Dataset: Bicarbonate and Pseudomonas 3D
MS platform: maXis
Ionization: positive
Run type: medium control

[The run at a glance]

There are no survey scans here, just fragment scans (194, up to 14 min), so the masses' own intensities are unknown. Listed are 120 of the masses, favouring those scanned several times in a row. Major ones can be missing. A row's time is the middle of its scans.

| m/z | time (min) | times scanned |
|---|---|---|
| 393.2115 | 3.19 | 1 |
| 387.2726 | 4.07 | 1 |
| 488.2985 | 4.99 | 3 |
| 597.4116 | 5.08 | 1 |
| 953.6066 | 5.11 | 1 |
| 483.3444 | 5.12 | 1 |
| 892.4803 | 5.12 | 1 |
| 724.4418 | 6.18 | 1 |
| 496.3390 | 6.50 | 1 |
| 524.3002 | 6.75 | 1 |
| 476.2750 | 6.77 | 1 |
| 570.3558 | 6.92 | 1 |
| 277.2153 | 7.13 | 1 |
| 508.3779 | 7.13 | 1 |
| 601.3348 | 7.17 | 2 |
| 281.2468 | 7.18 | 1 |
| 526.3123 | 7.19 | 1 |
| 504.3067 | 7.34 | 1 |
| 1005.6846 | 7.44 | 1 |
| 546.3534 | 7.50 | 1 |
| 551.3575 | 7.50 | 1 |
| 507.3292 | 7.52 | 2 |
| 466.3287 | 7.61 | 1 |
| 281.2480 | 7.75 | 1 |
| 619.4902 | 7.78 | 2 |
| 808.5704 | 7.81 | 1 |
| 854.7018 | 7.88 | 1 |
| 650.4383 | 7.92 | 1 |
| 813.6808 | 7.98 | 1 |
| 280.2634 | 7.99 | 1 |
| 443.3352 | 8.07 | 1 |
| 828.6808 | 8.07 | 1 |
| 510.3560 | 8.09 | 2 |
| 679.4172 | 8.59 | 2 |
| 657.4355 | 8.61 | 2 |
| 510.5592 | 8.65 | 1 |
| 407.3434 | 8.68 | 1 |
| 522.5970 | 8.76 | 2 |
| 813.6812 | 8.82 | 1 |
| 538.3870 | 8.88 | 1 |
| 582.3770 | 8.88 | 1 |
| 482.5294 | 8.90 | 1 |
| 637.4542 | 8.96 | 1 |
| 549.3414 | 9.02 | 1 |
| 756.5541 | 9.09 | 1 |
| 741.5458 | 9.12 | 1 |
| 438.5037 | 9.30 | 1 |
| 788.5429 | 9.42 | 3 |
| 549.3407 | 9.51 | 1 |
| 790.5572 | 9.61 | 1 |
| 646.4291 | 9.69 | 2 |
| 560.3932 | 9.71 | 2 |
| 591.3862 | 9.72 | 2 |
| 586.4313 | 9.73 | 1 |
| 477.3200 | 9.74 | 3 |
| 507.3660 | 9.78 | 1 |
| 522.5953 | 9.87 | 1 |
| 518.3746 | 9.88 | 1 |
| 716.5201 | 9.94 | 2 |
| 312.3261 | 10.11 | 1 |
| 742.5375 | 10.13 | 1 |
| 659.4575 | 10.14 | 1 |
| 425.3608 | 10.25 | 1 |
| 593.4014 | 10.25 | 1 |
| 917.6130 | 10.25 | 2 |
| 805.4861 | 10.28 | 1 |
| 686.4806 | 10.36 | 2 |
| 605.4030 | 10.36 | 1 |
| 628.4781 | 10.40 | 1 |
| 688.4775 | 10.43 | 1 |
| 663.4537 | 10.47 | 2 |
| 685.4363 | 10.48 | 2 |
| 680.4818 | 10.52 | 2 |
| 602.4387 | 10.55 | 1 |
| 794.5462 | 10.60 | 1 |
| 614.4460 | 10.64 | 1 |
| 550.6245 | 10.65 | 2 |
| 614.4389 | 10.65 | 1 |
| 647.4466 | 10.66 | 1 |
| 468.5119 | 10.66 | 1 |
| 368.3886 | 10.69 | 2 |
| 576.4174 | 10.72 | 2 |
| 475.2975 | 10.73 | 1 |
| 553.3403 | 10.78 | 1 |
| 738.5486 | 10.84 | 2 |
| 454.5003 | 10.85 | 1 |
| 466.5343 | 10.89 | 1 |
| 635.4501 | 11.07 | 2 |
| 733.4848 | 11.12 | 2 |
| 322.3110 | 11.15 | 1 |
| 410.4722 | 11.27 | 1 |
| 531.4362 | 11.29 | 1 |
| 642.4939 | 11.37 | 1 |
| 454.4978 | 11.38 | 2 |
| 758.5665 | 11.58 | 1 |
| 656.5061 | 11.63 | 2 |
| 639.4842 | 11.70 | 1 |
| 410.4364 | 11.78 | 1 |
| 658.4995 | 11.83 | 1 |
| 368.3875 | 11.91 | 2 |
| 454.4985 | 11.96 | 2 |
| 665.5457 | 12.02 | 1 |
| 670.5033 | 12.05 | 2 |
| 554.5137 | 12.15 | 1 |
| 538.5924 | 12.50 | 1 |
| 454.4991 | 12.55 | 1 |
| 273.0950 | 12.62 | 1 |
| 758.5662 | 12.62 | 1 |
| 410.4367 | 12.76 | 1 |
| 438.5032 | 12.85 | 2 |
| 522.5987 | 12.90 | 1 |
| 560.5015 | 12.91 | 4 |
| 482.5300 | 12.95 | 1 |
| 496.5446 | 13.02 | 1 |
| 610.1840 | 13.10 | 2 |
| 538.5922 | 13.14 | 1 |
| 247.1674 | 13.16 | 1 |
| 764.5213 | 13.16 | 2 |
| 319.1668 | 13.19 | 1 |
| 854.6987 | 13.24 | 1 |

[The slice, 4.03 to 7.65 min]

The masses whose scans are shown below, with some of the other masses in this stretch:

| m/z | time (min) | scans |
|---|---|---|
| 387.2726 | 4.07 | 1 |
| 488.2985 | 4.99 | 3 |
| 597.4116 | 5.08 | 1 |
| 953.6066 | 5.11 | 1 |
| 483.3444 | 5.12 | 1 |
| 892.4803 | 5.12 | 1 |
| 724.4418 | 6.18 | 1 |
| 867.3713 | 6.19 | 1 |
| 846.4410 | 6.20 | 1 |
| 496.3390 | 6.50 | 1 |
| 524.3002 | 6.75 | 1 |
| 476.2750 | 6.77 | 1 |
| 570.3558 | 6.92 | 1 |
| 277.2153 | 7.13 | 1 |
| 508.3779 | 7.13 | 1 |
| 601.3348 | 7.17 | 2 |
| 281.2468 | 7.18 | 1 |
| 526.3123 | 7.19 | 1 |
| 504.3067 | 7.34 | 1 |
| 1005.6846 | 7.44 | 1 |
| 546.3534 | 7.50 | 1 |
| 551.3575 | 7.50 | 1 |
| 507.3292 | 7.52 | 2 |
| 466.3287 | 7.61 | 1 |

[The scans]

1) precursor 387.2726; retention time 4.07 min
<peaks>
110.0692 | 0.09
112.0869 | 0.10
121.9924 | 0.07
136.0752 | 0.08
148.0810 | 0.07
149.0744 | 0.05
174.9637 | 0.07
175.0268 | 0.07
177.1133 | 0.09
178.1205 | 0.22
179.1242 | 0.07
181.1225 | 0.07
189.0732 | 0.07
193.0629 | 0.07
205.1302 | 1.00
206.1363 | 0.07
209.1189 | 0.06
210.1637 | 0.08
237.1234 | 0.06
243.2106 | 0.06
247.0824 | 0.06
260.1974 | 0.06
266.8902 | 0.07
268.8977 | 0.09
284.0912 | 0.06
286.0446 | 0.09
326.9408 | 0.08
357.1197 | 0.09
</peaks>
Ion formula C20H36N4NaO2+; adduct and structure open. This scan alone may not settle the call.
Peaks: 110.0692 C3H9N3Na+; 112.0869 C5H10N3+; 136.0752 C8H10NO+; 178.1205 C9H17NNaO+; 181.1225 C11H17O2+; 189.0732 C7H10N4NaO+; 205.1302 C10H18N2NaO+; 243.2106 C18H27+; 260.1974 C15H27NNaO+

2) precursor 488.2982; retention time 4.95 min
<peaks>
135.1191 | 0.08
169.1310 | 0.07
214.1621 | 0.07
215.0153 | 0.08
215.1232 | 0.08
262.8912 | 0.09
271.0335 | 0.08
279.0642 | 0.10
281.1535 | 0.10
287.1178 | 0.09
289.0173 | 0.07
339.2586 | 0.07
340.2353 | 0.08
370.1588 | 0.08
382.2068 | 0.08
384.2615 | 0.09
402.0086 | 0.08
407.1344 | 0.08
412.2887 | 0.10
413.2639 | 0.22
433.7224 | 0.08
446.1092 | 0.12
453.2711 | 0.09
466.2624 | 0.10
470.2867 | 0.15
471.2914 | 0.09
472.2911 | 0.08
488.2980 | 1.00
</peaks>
Ion formula C26H43NNaO6+; adduct and structure open.

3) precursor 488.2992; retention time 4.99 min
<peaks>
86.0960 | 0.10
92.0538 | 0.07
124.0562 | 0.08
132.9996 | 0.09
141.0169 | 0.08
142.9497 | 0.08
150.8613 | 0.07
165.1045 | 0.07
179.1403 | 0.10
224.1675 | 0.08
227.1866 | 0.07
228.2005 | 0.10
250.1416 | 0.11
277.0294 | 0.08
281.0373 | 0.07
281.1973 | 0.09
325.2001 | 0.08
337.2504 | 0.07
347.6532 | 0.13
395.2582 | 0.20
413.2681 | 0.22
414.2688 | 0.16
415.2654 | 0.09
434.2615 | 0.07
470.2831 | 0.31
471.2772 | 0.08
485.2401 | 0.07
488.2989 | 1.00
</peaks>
Ion formula probably C26H43NNaO6+.

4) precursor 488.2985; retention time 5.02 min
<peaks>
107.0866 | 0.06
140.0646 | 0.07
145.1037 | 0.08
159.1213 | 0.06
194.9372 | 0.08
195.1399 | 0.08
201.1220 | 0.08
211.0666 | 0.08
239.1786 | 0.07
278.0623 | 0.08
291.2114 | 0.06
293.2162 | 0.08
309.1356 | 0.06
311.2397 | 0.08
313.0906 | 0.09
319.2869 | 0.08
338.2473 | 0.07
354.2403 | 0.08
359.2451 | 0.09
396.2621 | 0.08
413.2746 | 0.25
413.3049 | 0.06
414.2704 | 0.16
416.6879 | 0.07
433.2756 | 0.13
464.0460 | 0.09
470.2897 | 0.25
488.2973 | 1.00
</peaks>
Ion formula C26H43NNaO6+; adduct and structure open. This scan alone may not settle the call.

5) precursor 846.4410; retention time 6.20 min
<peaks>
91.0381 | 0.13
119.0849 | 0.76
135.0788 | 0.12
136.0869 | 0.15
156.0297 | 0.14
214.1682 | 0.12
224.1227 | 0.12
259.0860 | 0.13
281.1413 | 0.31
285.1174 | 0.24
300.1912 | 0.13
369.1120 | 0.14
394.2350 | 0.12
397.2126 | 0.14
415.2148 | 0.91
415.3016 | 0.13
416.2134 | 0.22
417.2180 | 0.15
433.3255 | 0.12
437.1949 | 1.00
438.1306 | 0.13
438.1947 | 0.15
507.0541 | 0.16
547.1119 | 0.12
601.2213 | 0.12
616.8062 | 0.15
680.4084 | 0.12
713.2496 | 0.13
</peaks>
Ion formula probably C48H64NO12+. Another ion of the same compound would help confirm this.
Peaks: 91.0381 C3H7O3+; 119.0849 C9H11+; 136.0869 C9H12O+•; 156.0297 C6H6NO4+; 281.1413 C18H19NO2+•; 285.1174 C10H21O9+; 369.1120 C24H17O4+; 394.2350 C25H32NO3+; 397.2126 C28H29O2+; 415.2148 C17H35O11+; 416.2134 C16H34NO11+; 437.1949 C26H29O6+; 438.1947 C18H32NO11+; 507.0541 C25H15O12+; 547.1119 C28H21NO11+•; 680.4084 C47H54NO3+

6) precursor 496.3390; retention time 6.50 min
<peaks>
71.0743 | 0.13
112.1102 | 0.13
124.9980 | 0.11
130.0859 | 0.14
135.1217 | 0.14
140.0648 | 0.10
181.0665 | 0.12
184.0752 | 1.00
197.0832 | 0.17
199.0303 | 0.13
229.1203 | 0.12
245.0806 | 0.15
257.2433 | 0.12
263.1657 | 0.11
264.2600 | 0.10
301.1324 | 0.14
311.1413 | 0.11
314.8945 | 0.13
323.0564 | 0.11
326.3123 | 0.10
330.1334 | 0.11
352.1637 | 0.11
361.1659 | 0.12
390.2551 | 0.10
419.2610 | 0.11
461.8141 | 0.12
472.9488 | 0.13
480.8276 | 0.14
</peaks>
Ion formula probably C24H51NO7P+.

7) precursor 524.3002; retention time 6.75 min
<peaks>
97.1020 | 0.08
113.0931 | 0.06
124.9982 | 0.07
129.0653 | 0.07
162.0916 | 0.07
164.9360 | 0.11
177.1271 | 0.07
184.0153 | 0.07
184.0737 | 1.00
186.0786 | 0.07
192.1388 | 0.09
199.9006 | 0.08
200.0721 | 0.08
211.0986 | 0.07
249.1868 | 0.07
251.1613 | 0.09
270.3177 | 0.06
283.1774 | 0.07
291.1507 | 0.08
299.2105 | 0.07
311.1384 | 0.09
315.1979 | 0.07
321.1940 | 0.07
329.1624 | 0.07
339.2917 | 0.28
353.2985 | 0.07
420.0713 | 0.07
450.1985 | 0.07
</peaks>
Ion formula probably C24H47NO9P+. This scan alone may not settle the call.
Peaks: 97.1020 C7H13+; 162.0916 C10H12NO+; 177.1271 C12H17O+; 184.0153 C7H7NO3P+; 184.0737 C5H15NO4P+; 192.1388 C12H18NO+

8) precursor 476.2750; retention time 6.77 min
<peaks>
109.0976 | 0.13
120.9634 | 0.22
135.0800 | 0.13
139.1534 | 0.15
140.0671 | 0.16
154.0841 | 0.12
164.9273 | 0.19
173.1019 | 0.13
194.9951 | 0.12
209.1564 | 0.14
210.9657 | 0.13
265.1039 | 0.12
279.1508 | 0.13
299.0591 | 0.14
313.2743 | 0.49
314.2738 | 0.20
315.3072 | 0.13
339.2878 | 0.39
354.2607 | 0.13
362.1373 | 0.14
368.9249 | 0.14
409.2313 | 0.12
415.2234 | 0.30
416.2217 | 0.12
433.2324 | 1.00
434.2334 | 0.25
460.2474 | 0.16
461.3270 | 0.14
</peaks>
Probably LPE 16:0, C21H44NO7P, as [M+Na]+.

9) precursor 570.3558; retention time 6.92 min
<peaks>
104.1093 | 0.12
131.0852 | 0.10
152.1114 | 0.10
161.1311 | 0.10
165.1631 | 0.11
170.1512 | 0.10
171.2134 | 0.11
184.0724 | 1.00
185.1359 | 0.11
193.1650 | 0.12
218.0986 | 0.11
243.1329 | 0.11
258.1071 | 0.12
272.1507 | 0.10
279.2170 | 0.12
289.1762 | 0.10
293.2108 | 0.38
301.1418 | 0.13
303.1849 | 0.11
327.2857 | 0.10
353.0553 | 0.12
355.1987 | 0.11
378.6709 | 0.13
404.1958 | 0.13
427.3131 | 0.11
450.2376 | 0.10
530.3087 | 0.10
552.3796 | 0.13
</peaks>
Ion formula probably C30H53NO7P+. Class: Glycerophospholipids.
Peaks: 131.0852 C10H11+; 161.1311 C12H17+; 165.1631 C12H21+; 184.0724 C5H15NO4P+; 293.2108 C18H29O3+; 404.1958 C19H33O7P+•

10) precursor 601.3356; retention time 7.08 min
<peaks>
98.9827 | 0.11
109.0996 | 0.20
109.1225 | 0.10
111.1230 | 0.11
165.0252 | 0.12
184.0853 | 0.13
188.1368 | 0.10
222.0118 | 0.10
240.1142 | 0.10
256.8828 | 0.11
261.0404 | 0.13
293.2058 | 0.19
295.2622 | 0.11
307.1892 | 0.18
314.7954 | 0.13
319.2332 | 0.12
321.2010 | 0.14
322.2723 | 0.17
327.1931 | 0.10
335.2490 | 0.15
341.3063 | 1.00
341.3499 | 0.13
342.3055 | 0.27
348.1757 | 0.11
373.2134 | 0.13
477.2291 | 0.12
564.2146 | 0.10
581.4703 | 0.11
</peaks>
Ion formula probably C27H54O12P+. This scan alone may not settle the call.

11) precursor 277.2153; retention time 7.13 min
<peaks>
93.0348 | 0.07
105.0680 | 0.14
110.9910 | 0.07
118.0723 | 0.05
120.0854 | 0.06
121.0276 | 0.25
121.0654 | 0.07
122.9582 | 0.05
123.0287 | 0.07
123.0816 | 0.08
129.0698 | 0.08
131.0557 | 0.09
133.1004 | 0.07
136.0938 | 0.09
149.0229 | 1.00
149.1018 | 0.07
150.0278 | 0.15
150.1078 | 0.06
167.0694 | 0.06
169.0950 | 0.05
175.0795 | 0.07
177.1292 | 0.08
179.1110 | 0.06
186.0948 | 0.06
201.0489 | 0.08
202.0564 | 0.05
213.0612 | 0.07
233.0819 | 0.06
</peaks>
Ion formula probably C18H29O2+. This scan alone may not settle the call. Much of the strong signal is not assigned to this ion.

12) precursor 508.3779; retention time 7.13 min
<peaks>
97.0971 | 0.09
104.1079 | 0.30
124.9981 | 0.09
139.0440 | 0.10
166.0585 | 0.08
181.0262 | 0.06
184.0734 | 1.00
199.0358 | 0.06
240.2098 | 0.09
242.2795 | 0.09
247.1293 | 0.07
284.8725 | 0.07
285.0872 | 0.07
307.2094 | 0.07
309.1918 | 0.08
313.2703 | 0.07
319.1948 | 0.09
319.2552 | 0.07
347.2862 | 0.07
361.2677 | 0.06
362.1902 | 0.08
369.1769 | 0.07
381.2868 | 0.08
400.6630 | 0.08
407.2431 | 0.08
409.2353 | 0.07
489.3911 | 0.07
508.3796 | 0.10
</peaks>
Ion formula probably C26H55NO6P+.
Peaks: 104.1079 C5H14NO+; 181.0262 C5H10O5P+; 184.0734 C5H15NO4P+; 199.0358 C5H12O6P+; 508.3796 C26H55NO6P+ (precursor)

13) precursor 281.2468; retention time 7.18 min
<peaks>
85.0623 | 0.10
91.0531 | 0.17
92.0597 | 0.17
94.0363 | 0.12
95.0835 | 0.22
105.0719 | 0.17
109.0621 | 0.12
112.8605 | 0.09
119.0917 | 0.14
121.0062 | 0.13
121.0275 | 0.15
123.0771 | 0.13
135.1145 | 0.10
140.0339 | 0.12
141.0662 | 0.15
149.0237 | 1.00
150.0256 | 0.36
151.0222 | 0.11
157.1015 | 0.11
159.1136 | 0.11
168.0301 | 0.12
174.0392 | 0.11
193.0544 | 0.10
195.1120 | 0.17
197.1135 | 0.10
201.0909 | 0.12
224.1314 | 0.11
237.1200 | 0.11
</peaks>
Ion formula probably C18H33O2+. This scan alone may not settle the call. Much of the strong signal is not assigned to this ion.

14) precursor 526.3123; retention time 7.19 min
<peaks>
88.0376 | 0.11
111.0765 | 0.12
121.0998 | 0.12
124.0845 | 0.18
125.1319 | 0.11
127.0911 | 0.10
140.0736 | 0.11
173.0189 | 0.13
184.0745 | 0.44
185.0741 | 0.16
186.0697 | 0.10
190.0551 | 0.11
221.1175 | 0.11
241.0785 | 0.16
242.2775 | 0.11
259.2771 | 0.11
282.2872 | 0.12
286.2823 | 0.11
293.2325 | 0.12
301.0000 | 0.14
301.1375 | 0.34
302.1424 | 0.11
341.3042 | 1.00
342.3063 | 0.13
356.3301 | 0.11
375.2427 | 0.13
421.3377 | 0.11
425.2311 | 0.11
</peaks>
Tentatively the lipid LPS 18:0 (C24H48NO9P, [M+H]+).
Peaks: 121.0998 C9H13+; 125.1319 C9H17+; 221.1175 C13H17O3+; 293.2325 C15H33O5+; 341.3042 C21H41O3+; 425.2311 C19H38O8P+

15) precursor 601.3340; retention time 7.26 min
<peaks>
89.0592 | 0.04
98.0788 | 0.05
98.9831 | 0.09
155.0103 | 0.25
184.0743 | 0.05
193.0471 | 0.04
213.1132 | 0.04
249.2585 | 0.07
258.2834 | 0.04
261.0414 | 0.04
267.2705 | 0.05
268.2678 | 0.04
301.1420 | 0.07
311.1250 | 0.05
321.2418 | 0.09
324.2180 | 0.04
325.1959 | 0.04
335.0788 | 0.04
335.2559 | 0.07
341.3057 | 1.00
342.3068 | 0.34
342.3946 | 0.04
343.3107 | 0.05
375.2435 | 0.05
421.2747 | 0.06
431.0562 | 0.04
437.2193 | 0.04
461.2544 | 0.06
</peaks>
Probably LPI 18:0, C27H53O12P, as [M+H]+.
Peaks: 89.0592 C4H9O2+; 98.9831 H4O4P+; 155.0103 C3H8O5P+; 213.1132 C11H17O4+; 249.2585 C18H33+; 321.2418 C20H33O3+; 325.1959 C25H25+; 341.3057 C21H41O3+

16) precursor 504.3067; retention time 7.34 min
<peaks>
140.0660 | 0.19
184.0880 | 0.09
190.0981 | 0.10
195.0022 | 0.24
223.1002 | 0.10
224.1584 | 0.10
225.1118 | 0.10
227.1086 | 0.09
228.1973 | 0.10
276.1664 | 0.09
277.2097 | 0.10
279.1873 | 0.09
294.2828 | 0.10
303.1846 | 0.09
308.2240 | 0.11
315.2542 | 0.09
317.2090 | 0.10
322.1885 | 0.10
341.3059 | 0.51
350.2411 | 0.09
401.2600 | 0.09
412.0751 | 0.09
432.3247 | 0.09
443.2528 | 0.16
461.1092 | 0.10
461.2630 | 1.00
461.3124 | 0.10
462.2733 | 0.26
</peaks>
Probably LPE 18:0, C23H48NO7P, as [M+Na]+.
Peaks: 195.0022 C3H9NaO6P+; 225.1118 C12H17O4+; 315.2542 C18H35O4+; 317.2090 C20H29O3+; 341.3059 C21H41O3+; 443.2528 C21H41NaO6P+ (C2H7NO lost); 461.2630 C21H43NaO7P+ (C2H5N lost)

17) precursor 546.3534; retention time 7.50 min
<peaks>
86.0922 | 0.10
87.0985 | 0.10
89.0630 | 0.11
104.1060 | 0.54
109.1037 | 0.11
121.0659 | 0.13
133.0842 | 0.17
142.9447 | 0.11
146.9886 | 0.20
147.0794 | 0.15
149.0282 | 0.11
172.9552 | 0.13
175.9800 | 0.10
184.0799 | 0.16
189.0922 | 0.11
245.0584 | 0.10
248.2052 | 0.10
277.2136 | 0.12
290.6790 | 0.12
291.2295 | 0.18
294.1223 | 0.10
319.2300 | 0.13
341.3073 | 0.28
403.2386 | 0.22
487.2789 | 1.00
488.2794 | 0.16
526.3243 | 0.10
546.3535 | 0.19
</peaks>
Probably LPC 18:0, C26H54NO7P, as [M+Na]+.
Peaks: 104.1060 C5H14NO+; 147.0794 C10H11O+; 189.0922 C12H13O2+; 487.2789 C23H45NaO7P+ (C3H9N lost); 546.3535 C26H54NNaO7P+ (precursor)

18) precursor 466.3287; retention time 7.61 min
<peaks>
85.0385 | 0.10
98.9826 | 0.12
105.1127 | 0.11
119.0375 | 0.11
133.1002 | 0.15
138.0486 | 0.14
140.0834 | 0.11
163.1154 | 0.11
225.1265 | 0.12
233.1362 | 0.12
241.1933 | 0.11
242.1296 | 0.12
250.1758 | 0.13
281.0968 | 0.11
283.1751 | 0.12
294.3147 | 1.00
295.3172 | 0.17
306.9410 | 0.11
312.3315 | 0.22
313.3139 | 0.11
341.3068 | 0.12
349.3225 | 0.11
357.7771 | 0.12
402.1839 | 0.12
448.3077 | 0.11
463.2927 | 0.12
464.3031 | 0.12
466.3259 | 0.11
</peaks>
Tentatively the lipid LPE O-18:1 (C23H48NO6P, [M+H]+).

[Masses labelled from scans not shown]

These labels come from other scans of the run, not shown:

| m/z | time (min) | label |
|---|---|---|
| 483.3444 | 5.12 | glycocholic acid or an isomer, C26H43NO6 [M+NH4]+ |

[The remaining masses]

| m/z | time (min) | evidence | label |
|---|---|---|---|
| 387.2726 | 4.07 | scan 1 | probably C20H36N4NaO2+ |
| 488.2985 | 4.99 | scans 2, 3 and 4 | probably C26H43NNaO6+ |
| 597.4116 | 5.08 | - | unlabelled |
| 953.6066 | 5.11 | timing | probably [2M+Na]+ of the molecule that gives 483.3444 (glycocholic acid or an isomer) |
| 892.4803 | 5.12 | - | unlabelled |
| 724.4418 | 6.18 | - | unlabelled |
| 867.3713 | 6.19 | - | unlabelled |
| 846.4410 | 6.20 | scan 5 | tentatively C48H64NO12+ |
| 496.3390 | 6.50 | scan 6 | tentatively C24H51NO7P+ |
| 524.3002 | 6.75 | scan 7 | tentatively C24H47NO9P+ |
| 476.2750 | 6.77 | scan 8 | likely LPE 16:0, C21H44NO7P [M+Na]+ |
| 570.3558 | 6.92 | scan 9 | tentatively C30H53NO7P+ |
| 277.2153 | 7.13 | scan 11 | tentatively C18H29O2+ (the spectrum may be mixed) |
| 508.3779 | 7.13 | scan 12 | tentatively C26H55NO6P+ |
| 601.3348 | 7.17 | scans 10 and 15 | likely LPI 18:0, C27H53O12P [M+H]+ |
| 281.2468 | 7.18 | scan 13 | tentatively C18H33O2+ (the spectrum may be mixed) |
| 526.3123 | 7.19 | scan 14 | tentatively LPS 18:0, C24H48NO9P [M+H]+ |
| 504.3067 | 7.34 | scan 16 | likely LPE 18:0, C23H48NO7P [M+Na]+ |
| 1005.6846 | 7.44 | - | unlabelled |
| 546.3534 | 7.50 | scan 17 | likely LPC 18:0, C26H54NO7P [M+Na]+ |
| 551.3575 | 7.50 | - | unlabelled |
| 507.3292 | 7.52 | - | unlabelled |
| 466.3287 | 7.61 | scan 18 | tentatively LPE O-18:1, C23H48NO6P [M+H]+ |

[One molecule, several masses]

- At 5.12 min, 2 masses probably come from one molecule, glycocholic acid or an isomer (C26H43NO6): 483.3444 [M+NH4]+ and 953.6066 [2M+Na]+.